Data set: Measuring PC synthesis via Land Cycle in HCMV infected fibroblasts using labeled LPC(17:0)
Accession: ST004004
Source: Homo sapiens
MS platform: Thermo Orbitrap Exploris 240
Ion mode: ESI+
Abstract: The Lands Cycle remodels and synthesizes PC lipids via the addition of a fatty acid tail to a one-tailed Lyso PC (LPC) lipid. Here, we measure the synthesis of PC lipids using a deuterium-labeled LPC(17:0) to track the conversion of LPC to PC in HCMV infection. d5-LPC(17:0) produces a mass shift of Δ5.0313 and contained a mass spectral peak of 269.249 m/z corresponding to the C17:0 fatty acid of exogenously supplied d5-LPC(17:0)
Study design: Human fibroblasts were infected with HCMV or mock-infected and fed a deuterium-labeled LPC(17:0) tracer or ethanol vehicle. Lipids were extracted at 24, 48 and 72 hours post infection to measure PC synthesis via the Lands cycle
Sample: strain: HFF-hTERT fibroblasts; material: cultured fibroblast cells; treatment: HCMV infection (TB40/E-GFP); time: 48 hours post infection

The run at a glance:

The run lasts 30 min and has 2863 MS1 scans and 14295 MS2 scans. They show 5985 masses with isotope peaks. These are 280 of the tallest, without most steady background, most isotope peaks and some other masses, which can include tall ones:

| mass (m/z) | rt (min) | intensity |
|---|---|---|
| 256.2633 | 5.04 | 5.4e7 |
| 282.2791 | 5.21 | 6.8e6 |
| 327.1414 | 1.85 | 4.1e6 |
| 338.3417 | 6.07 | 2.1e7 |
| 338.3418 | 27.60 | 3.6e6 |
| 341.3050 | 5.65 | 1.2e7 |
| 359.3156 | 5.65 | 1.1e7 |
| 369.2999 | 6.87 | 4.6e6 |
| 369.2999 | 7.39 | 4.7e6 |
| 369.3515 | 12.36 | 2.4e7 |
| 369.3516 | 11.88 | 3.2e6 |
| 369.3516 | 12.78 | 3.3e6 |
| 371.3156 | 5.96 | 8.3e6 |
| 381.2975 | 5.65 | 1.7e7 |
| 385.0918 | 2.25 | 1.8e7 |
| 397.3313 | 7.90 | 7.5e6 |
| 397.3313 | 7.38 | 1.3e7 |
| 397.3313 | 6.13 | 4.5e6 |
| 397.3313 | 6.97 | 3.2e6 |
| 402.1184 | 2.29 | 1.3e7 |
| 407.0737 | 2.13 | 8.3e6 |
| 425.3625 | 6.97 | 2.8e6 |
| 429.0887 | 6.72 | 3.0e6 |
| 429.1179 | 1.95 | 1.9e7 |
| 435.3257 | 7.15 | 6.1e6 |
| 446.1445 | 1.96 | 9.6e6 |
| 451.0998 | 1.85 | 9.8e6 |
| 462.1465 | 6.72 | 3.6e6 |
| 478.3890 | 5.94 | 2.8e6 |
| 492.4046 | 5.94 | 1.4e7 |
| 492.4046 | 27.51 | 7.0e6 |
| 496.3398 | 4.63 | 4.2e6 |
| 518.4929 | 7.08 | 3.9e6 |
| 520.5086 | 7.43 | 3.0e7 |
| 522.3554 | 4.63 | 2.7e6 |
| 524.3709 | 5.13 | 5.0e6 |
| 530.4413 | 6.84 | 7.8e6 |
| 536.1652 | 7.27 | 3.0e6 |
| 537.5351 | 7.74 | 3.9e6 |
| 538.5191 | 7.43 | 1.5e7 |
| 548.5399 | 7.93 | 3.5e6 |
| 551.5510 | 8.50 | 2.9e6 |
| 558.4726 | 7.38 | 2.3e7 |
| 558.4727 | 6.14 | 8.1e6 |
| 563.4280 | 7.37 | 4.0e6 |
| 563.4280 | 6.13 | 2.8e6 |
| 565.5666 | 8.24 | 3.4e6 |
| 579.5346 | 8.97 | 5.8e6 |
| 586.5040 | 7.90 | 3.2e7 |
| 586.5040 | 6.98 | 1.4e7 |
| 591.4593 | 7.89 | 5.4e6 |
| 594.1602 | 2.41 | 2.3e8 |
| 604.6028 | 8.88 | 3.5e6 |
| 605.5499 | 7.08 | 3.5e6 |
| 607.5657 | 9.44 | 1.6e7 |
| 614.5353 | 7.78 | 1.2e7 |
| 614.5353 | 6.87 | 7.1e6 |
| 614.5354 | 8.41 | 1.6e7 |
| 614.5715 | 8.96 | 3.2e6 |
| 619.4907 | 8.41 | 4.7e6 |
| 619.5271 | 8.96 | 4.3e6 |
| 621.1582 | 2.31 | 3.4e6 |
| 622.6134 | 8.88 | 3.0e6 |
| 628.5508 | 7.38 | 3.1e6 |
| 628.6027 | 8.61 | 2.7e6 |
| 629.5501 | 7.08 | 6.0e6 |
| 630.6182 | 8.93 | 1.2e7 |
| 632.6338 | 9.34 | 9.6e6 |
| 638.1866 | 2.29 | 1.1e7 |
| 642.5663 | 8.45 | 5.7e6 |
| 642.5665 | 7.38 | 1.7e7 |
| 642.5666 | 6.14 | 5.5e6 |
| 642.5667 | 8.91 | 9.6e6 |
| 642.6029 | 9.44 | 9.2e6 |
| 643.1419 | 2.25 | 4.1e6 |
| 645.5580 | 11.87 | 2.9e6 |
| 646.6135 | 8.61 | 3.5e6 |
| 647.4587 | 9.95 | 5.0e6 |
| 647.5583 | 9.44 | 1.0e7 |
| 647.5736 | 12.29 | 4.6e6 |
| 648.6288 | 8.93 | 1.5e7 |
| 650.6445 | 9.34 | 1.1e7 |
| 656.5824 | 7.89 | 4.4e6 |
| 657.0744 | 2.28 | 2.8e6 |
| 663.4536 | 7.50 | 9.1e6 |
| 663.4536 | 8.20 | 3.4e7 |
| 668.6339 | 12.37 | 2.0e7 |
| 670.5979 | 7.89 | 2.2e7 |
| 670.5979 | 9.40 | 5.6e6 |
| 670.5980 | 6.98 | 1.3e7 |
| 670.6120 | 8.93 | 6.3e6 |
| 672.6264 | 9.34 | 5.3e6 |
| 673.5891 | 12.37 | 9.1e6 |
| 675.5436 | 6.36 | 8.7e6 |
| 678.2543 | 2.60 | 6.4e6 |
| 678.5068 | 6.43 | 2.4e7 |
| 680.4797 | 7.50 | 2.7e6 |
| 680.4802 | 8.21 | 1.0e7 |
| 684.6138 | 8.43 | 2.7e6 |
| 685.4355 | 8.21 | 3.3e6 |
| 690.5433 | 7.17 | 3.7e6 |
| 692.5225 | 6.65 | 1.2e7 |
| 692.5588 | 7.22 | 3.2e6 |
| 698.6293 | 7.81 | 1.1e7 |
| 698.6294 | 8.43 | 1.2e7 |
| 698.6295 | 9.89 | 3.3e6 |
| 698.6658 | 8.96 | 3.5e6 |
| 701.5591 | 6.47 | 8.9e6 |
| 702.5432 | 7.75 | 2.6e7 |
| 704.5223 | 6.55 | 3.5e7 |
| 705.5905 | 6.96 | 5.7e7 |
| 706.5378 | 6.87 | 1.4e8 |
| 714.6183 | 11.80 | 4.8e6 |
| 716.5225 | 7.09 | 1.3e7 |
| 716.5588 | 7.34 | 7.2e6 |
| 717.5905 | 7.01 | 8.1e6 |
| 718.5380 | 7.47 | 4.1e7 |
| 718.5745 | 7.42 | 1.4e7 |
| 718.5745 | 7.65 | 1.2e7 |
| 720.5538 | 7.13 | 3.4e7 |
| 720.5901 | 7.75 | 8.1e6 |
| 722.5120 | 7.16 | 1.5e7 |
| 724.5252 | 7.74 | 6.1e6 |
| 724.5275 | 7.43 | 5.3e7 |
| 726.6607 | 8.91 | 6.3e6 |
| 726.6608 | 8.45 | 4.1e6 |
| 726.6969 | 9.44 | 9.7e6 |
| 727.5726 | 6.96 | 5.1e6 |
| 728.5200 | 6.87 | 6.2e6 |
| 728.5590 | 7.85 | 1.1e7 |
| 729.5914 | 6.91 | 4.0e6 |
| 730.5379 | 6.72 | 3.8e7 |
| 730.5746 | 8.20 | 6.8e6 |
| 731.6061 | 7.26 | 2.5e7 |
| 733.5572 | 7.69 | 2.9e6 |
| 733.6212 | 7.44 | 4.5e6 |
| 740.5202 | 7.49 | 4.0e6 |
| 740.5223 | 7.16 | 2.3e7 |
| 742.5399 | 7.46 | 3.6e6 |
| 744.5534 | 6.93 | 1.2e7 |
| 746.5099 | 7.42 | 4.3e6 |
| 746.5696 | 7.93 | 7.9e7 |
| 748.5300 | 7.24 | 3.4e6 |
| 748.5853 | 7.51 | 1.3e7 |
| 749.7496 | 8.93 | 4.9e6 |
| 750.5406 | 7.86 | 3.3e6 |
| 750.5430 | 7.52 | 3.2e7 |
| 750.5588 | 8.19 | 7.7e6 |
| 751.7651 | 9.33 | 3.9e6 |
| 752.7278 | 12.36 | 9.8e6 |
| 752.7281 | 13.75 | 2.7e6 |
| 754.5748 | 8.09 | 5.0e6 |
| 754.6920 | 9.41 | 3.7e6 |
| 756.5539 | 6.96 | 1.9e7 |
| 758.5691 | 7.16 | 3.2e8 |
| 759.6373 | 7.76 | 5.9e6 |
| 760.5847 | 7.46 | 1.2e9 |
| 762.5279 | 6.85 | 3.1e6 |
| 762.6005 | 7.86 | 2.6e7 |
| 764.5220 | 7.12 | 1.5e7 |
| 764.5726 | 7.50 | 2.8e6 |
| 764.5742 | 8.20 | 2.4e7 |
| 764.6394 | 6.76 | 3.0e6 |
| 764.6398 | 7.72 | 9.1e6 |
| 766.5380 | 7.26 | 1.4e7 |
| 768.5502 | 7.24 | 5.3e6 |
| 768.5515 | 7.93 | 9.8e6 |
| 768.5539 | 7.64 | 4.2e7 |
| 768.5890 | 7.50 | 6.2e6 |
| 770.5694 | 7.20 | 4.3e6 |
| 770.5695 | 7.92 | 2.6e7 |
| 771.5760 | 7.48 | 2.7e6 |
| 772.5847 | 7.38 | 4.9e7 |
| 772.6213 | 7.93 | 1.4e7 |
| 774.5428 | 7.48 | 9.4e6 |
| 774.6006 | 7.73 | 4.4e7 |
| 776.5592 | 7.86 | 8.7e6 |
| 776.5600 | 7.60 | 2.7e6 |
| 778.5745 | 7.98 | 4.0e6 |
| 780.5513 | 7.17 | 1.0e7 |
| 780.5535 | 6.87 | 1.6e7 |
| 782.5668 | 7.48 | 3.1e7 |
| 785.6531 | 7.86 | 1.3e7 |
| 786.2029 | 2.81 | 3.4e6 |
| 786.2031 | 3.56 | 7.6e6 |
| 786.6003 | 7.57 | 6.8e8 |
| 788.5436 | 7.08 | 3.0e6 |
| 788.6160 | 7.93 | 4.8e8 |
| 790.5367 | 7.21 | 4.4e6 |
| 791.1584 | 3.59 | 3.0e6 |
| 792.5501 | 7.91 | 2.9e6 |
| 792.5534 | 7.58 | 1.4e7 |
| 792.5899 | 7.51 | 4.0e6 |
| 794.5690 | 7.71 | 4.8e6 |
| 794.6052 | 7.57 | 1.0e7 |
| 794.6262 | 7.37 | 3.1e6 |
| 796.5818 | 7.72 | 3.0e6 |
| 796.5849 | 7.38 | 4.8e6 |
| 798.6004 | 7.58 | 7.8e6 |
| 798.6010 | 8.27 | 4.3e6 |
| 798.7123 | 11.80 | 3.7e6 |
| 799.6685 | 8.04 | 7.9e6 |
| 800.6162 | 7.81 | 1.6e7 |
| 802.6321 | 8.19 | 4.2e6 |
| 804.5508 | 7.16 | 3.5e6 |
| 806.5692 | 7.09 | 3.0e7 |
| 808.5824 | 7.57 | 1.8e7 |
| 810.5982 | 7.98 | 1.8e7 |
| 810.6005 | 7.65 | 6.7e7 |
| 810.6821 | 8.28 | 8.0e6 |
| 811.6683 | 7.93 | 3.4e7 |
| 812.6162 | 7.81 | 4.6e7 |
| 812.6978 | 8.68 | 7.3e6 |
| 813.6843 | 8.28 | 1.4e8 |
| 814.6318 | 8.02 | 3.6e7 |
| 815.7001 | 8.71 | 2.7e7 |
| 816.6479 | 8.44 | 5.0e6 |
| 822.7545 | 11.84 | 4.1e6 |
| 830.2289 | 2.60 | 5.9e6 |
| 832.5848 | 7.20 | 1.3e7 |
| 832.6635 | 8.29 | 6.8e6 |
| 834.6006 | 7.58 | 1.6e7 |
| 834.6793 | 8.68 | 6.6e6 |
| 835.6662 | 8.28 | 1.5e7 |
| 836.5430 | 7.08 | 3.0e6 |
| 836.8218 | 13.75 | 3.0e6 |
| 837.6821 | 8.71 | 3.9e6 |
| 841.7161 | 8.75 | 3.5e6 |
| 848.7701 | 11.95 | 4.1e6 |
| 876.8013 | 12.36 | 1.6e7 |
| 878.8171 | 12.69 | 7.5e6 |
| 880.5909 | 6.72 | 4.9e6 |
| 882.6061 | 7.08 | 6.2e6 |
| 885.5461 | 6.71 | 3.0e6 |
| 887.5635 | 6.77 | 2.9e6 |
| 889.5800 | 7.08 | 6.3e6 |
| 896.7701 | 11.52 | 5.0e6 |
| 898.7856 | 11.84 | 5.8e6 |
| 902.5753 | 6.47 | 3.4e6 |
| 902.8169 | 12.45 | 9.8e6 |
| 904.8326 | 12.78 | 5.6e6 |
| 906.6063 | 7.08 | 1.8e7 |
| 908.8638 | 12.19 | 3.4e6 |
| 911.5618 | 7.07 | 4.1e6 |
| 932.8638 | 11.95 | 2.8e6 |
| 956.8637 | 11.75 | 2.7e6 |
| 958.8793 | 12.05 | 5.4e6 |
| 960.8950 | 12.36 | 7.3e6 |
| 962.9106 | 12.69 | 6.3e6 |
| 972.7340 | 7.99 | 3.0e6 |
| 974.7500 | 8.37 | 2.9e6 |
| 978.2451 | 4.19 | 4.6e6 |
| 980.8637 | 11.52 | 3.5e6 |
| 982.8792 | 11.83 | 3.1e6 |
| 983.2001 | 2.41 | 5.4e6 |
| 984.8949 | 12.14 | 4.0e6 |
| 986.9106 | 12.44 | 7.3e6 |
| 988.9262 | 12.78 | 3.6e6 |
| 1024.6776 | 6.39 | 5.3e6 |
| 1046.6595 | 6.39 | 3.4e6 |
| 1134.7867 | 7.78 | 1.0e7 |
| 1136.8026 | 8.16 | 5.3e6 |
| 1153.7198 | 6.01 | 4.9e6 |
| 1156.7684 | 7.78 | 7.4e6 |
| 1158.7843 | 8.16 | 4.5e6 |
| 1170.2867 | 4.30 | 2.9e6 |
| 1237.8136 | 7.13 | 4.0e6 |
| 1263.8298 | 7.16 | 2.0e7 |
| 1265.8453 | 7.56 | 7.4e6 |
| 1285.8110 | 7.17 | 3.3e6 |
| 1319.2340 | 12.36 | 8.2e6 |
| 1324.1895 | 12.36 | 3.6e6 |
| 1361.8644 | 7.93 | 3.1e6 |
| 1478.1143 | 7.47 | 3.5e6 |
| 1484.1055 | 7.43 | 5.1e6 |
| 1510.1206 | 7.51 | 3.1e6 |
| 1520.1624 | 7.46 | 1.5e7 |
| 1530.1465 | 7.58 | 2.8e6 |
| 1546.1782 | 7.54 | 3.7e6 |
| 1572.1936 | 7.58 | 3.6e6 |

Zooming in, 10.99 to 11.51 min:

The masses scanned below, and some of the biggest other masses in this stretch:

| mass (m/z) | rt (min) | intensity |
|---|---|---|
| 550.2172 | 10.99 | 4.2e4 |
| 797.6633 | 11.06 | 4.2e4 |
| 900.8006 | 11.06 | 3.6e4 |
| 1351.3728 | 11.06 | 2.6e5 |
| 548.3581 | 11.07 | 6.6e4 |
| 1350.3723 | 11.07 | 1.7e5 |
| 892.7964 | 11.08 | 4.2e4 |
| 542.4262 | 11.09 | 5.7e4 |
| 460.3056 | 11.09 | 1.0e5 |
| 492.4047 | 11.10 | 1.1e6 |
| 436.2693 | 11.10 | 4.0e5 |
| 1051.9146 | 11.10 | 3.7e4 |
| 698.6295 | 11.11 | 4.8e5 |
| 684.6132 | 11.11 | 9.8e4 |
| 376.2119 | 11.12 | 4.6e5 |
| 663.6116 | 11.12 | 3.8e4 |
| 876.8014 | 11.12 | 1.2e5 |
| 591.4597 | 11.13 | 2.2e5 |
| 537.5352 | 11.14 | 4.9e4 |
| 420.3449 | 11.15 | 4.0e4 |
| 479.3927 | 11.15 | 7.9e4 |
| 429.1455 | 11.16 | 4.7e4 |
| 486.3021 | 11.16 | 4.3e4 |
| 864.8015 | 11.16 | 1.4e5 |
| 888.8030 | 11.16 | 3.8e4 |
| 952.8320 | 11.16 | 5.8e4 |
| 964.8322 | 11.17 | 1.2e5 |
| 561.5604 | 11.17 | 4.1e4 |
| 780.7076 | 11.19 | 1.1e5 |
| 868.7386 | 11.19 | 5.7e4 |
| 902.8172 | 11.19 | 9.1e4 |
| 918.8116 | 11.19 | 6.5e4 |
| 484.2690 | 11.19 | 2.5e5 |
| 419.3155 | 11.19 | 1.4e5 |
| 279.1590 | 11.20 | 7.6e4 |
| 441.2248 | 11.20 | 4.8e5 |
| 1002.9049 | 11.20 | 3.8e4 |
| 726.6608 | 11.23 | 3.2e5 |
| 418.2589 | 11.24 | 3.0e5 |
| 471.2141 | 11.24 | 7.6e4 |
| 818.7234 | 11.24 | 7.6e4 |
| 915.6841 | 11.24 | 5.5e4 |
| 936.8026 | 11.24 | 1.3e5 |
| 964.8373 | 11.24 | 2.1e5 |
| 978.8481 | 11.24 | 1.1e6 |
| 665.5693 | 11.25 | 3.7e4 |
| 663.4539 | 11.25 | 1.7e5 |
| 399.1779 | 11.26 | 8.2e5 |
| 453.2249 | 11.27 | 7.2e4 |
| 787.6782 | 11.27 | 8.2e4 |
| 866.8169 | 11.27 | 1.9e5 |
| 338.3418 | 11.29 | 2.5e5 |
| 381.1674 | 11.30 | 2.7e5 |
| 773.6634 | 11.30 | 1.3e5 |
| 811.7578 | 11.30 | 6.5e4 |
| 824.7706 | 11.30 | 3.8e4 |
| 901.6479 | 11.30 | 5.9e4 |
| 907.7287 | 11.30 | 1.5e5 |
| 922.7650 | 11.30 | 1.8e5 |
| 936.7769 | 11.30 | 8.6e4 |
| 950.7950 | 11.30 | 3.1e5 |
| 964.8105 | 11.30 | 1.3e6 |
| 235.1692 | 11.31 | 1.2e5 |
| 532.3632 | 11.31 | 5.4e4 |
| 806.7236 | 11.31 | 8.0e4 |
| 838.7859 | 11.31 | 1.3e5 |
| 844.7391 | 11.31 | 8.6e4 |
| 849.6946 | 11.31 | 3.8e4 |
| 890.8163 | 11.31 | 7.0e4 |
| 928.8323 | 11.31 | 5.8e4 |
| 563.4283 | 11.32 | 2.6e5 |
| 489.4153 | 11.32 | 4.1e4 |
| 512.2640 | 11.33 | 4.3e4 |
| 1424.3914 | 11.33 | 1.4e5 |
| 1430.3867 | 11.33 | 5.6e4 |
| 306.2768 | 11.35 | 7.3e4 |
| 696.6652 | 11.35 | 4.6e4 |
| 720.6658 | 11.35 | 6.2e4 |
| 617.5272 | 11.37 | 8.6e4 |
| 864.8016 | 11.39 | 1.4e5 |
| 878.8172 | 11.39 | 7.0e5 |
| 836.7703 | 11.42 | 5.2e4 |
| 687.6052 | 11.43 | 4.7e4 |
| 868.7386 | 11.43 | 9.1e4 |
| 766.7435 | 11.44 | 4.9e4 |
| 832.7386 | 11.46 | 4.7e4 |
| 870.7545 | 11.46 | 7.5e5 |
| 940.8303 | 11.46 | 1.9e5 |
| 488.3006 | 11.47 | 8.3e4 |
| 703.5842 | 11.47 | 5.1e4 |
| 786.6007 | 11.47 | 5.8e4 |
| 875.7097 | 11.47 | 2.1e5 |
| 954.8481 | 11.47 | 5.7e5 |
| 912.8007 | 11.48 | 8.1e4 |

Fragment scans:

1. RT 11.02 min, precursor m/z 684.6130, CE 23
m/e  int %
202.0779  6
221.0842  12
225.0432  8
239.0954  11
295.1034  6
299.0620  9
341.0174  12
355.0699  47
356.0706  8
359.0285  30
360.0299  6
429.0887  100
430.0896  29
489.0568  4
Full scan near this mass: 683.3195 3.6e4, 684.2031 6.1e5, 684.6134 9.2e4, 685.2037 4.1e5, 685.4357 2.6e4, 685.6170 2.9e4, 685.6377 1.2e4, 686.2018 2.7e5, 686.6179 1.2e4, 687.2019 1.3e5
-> Reads as siloxane background ion. (p = 0.95) The spectrum may be mixed.

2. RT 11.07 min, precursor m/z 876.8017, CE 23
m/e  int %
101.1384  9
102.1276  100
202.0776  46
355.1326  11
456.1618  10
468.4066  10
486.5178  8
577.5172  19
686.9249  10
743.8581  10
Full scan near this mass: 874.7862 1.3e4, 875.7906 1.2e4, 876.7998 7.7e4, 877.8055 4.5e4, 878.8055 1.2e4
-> The ion is C55H106NO6+. (p = 0.96). Likely class: Glycerolipids.
Peak formulas, by exact mass: 577.5172 = C37H69O4+

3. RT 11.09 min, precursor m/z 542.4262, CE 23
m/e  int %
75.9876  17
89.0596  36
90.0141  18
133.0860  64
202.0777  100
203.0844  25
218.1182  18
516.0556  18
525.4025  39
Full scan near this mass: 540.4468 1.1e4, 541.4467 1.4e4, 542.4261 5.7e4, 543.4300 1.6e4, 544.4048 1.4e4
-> The ion is C27H60NO9+.

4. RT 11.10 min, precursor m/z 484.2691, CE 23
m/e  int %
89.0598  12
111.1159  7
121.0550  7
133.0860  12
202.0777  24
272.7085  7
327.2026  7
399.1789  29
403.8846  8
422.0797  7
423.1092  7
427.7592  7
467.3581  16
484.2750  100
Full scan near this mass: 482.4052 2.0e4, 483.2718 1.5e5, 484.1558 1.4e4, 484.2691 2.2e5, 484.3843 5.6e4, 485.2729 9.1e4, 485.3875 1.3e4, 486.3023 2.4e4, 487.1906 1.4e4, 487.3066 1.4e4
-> No annotation.

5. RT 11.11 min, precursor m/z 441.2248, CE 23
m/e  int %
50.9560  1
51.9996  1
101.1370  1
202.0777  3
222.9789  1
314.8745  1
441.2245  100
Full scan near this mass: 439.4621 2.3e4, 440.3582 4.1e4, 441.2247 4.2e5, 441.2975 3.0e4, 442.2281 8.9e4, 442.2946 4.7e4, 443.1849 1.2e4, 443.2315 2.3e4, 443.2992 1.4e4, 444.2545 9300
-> Ranked ion formulas (unconfirmed): C19H38O9P+ 0.30.

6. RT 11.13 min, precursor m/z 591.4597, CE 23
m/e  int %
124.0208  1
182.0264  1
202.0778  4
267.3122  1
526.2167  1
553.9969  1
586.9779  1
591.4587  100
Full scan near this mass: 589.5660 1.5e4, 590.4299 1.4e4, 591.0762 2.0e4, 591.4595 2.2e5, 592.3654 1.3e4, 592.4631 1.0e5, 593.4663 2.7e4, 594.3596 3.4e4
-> The ion is C34H64NaO6+. This ion alone may not settle the call.

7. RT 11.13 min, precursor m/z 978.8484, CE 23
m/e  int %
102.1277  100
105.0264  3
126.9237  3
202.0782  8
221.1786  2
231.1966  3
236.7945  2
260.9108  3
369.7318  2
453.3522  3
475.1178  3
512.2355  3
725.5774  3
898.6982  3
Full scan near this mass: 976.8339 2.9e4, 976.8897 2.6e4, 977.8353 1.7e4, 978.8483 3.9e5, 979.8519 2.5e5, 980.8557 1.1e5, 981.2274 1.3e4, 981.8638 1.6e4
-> The ion is C63H112NO6+. (p = 0.93).
Peak formulas, by exact mass: 102.1277 = C6H16N+

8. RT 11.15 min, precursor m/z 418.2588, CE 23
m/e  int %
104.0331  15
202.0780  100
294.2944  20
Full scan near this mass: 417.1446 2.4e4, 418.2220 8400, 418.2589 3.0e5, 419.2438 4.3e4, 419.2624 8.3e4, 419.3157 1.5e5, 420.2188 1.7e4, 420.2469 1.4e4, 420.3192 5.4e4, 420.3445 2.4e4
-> Tentative composition C24H36NO5+. This ion alone may not settle the call. (p = 0.63).
Peak formulas, by exact mass: 202.0780 = C16H10+•

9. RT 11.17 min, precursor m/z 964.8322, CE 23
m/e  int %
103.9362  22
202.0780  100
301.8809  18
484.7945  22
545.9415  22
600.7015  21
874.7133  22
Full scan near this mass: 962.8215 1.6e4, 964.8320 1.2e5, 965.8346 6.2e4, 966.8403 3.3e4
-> Tentative composition C62H110NO6+.

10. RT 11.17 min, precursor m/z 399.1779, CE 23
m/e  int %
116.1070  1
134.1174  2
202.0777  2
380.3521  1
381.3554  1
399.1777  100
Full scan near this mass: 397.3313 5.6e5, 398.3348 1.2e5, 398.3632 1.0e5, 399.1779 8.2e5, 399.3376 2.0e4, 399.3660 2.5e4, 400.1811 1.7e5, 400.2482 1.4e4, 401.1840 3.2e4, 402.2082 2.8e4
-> Tentative composition C21H28NaO6+. This ion alone may not settle the call.

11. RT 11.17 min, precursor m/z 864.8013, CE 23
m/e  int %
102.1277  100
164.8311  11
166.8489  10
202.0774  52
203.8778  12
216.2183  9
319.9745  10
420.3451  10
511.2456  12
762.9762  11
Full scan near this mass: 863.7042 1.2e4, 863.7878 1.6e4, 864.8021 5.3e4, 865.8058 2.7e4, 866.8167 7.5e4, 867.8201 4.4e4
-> Tentative composition C54H106NO6+.

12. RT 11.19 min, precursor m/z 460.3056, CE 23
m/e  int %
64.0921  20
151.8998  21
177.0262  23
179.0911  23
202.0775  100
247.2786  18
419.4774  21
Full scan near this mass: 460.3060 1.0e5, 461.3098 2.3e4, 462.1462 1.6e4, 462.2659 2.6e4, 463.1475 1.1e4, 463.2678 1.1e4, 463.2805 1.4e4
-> Ranked ion formulas (unconfirmed): C27H42NO5+ 0.28.

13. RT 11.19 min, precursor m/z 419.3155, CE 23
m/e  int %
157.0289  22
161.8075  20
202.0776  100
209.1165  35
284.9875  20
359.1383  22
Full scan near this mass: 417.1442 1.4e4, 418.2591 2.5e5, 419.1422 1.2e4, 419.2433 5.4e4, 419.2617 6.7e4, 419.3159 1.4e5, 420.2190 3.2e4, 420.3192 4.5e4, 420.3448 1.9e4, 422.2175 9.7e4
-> Tentative composition C26H43O4+.

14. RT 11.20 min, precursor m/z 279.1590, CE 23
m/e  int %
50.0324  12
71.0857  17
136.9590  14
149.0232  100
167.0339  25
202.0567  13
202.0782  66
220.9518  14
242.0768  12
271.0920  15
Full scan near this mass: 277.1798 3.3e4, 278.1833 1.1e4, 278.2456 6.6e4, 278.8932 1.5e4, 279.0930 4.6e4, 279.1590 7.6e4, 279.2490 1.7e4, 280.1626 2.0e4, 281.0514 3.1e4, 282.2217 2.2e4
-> C16H23O4+; most likely C16H22O4 as [M+H]+. No structure assigned. The spectrum may be mixed.

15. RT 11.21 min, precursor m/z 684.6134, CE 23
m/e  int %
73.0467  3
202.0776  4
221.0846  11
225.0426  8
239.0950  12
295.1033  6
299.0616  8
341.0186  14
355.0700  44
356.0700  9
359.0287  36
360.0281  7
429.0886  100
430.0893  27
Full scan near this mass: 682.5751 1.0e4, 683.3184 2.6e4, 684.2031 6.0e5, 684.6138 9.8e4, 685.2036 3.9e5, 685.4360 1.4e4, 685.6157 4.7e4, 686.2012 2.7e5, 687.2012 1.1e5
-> Reads as siloxane background ion. (p = 0.95) The spectrum may be mixed.

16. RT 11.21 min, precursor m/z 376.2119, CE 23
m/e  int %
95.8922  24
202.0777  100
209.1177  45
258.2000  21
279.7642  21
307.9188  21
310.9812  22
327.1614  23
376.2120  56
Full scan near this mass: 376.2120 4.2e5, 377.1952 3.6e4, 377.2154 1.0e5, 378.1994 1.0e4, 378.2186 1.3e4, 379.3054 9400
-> Tentatively Bisphenol A (2,3-dihydroxypropyl) glycidyl ether, CC(C)(c1ccc(OCC(O)CO)cc1)c1ccc(OCC2CO2)cc1 (C21H26O5, [M+NH4]+). A better scan would help confirm this. (p = 0.55).
Peak formulas, by exact mass: 202.0777 = C16H10+•; 209.1177 = C12H17O3+; 376.2120 = C21H30NO5+ precursor
Ranked candidates for C21H26O5 [M+NH4]+: Bisphenol A (2,3-dihydroxypropyl) glycidyl ether, CC(C)(c1ccc(OCC(O)CO)cc1)c1ccc(OCC2CO2)cc1: 0.55; something else: 0.45

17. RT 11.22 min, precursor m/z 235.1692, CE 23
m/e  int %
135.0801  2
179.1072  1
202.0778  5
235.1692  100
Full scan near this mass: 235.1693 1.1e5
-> Tentative composition C15H23O2+.

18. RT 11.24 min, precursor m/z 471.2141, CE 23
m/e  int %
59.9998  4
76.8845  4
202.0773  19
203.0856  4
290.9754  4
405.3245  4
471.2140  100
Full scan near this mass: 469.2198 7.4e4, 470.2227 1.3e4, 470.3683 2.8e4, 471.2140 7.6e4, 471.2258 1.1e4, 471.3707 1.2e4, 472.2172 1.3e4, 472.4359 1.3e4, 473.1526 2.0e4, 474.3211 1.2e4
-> Ranked ion formulas (unconfirmed): C23H36O8P+ 0.29; C28H32NaO5+ 0.09.

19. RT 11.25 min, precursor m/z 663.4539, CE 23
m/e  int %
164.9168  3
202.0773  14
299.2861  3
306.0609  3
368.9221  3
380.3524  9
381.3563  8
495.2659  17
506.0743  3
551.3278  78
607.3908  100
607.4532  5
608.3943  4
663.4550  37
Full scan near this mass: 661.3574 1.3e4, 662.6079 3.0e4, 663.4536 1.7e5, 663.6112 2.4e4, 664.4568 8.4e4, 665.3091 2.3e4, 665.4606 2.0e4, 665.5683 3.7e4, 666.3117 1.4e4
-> Likely Tris(2,4-di-tert-butylphenyl)phosphate, CC(C)(C)c1ccc(OP(=O)(Oc2ccc(C(C)(C)C)cc2C(C)(C)C)Oc2ccc(C(C)(C)C)cc2C(C)(C)C)c(C(C)(C)C)c1 (C42H63O4P, [M+H]+). (p = 0.77). Likely class: Organic phosphoric acids and derivatives.
Peak formulas, by exact mass: 202.0773 = C16H10+•; 495.2659 = C30H40O4P+; 551.3278 = C34H48O4P+; 607.3908 = C38H56O4P+ (loss of C4H8); 663.4550 = C42H64O4P+ precursor
Ranked candidates for C42H63O4P [M+H]+: Tris(2,4-di-tert-butylphenyl)phosphate, CC(C)(C)c1ccc(OP(=O)(Oc2ccc(C(C)(C)C)cc2C(C)(C)C)Oc2ccc(C(C)(C)C)cc2C(C)(C)C)c(C(C)(C)C)c1: 0.77; something else: 0.23

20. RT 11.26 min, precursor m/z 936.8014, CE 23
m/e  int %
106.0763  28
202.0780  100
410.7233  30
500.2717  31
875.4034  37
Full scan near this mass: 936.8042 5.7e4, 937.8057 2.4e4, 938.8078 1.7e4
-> Tentative composition C60H106NO6+.

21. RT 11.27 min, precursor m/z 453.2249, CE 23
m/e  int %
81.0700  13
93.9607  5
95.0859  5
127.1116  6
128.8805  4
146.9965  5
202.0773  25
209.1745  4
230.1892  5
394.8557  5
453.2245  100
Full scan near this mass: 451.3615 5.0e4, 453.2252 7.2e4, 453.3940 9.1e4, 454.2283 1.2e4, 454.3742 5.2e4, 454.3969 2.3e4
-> Unknown. The spectrum may be mixed.

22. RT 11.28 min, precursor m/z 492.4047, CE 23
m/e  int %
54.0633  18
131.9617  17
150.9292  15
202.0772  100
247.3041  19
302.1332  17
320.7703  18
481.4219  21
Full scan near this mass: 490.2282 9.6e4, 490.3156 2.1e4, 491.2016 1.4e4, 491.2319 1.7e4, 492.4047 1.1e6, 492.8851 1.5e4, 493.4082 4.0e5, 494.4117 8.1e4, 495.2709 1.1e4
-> Tentative composition C30H54NO4+. A better scan would help confirm this. Some main peaks are unassigned, so the spectrum may be mixed.

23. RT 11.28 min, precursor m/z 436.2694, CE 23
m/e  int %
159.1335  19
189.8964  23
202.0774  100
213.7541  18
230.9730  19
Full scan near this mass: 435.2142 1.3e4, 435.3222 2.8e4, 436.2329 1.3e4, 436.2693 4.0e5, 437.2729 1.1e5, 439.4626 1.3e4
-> Tentative composition C24H38NO6+. (p = 0.64).
Peak formulas, by exact mass: 202.0774 = C16H10+•

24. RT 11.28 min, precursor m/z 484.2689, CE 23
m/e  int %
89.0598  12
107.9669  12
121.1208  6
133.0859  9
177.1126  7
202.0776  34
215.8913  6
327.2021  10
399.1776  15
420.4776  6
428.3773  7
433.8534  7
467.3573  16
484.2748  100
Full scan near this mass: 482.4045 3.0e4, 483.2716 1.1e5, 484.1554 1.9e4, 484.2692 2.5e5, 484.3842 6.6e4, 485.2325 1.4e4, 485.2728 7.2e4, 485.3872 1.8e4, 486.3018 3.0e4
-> Not annotated.

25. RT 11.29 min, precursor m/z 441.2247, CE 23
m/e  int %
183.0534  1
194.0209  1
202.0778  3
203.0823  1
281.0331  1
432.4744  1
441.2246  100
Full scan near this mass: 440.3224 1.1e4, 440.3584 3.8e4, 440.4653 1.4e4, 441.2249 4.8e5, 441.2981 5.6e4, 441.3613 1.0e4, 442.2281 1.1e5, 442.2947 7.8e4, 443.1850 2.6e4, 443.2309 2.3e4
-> Tentative composition C24H34NaO6+. This ion alone may not settle the call. (p = 0.73).
Peak formulas, by exact mass: 194.0209 = C9H6O5+•; 202.0778 = C16H10+•; 441.2246 = C24H34NaO6+ precursor

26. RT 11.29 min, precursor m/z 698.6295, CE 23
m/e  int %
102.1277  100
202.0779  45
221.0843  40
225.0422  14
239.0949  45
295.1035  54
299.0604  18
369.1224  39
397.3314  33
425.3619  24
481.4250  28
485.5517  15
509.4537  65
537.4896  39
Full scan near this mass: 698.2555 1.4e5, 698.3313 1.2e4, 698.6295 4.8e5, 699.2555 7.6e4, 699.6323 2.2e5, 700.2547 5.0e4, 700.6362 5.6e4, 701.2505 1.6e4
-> The ion is C42H84NO6+.

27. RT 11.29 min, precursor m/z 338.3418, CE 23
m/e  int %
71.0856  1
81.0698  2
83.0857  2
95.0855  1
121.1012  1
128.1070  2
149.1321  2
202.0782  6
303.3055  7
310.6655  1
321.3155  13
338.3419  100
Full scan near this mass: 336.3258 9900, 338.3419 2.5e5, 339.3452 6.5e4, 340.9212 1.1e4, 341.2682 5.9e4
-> A weak lead: FA 22:1 amide, C22H43NO, [M+H]+. (p = 0.52).
Peak formulas, by exact mass: 71.0856 = C5H11+; 81.0698 = C6H9+; 83.0857 = C6H11+; 95.0855 = C7H11+; 121.1012 = C9H13+; 128.1070 = C7H14NO+; 149.1321 = C11H17+; 321.3155 = C22H41O+ (loss of NH3); 338.3419 = C22H44NO+ precursor

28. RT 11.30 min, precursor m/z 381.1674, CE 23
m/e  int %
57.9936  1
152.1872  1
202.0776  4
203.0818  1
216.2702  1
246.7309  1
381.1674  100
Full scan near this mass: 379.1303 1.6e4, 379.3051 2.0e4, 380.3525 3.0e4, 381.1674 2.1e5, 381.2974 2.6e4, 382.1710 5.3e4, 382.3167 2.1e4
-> Tentative composition C21H26NaO5+. A better scan would help confirm this.

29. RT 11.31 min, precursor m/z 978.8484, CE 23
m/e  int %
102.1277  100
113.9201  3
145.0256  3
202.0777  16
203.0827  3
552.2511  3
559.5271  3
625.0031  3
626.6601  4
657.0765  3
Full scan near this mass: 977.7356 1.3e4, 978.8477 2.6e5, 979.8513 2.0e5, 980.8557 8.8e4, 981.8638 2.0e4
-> Tentative composition C63H112NO6+. (p = 0.54).
Peak formulas, by exact mass: 102.1277 = C6H16N+; 202.0777 = C16H10+•

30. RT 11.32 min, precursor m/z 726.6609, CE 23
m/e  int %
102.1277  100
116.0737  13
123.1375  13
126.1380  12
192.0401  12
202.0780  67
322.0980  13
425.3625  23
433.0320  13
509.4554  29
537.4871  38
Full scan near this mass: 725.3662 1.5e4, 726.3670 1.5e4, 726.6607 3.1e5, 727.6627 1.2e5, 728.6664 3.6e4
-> The ion is C44H88NO6+. (p = 0.98). Likely class: Glycerolipids.
Peak formulas, by exact mass: 425.3625 = C26H49O4+; 509.4554 = C32H61O4+; 537.4871 = C34H65O4+

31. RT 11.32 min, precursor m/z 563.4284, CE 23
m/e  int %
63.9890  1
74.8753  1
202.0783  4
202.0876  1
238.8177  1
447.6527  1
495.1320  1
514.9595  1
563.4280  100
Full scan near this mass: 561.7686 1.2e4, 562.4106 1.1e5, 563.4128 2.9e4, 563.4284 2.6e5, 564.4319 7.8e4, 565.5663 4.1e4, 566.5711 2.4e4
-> The ion is C32H60NaO6+. This ion alone may not settle the call.

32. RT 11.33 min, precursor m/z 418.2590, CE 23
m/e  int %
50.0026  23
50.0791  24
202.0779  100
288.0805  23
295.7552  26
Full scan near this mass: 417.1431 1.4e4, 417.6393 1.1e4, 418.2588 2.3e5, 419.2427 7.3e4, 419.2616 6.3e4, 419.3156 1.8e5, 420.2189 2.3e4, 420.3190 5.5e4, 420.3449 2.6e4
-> Tentative composition C24H36NO5+. (p = 0.60).
Peak formulas, by exact mass: 50.0026 = C3N+; 202.0779 = C16H10+•
Ranked candidates for C24H35NO5 [M+H]+: Decoquinate, CCCCCCCCCCOc1cc2c(O)c(C(=O)OCC)cnc2cc1OCC: 0.34; something else: 0.66

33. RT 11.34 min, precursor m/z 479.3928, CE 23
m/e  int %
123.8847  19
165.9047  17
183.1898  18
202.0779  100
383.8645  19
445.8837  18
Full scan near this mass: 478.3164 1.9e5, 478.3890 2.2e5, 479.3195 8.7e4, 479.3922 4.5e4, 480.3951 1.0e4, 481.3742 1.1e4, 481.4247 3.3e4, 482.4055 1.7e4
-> Tentative composition C29H52NO4+. What was isolated is the M+1 isotope of that ion. The spectrum may be mixed.

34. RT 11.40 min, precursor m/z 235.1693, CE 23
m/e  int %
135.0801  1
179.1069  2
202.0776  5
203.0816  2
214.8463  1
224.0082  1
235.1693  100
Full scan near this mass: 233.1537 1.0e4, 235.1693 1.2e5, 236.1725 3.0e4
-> Tentative composition C15H23O2+.

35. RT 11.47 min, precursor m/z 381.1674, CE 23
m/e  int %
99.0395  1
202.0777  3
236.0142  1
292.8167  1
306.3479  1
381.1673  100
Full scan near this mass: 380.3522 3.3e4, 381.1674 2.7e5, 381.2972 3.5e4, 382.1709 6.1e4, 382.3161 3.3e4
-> Tentative composition C21H26NaO5+. This ion alone may not settle the call.

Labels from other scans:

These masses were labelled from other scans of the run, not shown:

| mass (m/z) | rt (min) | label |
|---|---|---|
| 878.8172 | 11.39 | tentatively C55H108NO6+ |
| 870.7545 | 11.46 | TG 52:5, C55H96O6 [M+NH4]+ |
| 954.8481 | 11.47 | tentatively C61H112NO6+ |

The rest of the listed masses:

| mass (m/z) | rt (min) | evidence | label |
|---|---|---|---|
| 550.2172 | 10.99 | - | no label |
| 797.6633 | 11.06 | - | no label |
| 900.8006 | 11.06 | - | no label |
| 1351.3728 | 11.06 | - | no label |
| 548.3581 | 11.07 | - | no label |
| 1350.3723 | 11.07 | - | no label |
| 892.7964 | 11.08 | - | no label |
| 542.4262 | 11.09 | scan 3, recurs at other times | probably C27H60NO9+ (perhaps background, or a peak's tail) |
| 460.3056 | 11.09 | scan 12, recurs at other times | no label (perhaps background, or a peak's tail) |
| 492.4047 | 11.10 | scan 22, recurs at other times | tentatively C30H54NO4+ (the spectrum may be mixed) (perhaps background, or a peak's tail) |
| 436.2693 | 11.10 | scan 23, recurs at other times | tentatively C24H38NO6+ (perhaps background, or a peak's tail) |
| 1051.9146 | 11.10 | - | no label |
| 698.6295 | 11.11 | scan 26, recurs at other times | probably C42H84NO6+ (perhaps background, or a peak's tail) |
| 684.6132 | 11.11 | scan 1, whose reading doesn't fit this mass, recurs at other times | no label (perhaps background, or a peak's tail) |
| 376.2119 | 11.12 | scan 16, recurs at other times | tentatively Bisphenol A (2,3-dihydroxypropyl) glycidyl ether, C21H26O5 [M+NH4]+, usually a lab contaminant (perhaps background, or a peak's tail) |
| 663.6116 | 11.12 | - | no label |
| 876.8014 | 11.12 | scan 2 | C55H106NO6+ |
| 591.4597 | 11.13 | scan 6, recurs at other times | probably C34H64NaO6+ (perhaps background, or a peak's tail) |
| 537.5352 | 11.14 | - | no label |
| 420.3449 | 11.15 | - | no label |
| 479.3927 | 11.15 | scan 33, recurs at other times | perhaps an isotope peak of C29H52NO4+ (perhaps background, or a peak's tail) |
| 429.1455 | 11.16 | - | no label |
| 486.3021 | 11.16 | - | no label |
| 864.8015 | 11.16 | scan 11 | tentatively C54H106NO6+ |
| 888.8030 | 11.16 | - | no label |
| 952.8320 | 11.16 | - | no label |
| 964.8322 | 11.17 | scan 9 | tentatively C62H110NO6+ |
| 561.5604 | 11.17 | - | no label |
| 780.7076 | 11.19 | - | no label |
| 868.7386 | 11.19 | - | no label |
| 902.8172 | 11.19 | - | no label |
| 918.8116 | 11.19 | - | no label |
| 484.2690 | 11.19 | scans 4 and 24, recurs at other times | no label (perhaps background, or a peak's tail) |
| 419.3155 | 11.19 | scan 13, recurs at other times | tentatively C26H43O4+ (perhaps background, or a peak's tail) |
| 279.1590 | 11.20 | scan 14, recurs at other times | probably C16H22O4 [M+H]+ (the spectrum may be mixed) (perhaps background, or a peak's tail) |
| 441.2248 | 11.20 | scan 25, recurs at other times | tentatively C24H34NaO6+ (perhaps background, or a peak's tail) |
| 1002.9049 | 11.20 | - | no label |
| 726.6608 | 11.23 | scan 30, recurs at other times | C44H88NO6+ (perhaps background, or a peak's tail) |
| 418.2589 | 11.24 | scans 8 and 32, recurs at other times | tentatively C24H36NO5+ (perhaps background, or a peak's tail) |
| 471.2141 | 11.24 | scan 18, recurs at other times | no label (perhaps background, or a peak's tail) |
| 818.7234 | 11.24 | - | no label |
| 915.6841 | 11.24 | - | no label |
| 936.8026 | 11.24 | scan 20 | tentatively C60H106NO6+ |
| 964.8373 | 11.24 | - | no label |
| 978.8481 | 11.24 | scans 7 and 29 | C63H112NO6+ |
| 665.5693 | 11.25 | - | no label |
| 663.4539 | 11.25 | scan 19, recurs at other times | likely Tris(2,4-di-tert-butylphenyl)phosphate, C42H63O4P [M+H]+, usually a lab contaminant (perhaps background, or a peak's tail) |
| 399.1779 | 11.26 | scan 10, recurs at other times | tentatively C21H28NaO6+ (perhaps background, or a peak's tail) |
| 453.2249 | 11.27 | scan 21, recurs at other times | no label (perhaps background, or a peak's tail) |
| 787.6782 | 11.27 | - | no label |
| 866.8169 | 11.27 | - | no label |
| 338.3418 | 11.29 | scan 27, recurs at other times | tentatively FA 22:1 amide, C22H43NO [M+H]+, usually a lab contaminant (perhaps background, or a peak's tail) |
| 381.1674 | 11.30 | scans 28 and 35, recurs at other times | tentatively C21H26NaO5+ (perhaps background, or a peak's tail) |
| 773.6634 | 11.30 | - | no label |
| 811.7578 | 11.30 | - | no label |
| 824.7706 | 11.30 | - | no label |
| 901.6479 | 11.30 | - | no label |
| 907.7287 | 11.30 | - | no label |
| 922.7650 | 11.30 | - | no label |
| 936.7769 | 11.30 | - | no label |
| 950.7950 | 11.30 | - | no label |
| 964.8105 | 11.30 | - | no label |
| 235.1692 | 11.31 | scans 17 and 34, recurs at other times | tentatively C15H23O2+ (perhaps background, or a peak's tail) |
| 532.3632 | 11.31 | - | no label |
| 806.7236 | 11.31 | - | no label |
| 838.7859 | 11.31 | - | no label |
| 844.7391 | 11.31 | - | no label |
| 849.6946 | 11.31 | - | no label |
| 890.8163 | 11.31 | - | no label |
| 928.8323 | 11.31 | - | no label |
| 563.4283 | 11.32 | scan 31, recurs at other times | probably C32H60NaO6+ (perhaps background, or a peak's tail) |
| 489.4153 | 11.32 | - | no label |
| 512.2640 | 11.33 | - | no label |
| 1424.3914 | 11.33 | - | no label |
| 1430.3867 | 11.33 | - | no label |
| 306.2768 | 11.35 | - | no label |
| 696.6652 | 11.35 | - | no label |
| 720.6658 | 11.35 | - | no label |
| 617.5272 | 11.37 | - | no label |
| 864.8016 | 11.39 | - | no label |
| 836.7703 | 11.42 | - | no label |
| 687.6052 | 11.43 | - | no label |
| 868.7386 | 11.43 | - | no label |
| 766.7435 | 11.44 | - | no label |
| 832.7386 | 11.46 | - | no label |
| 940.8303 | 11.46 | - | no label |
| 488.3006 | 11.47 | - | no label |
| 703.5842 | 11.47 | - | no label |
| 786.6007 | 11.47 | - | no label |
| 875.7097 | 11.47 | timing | probably [M+Na]+ of the molecule that gives 870.7545 (TG 52:5) |
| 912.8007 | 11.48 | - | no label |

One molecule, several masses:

- At 11.46 min, 2 masses probably come from one molecule, TG 52:5 (C55H96O6): 870.7545 [M+NH4]+ and 875.7097 [M+Na]+.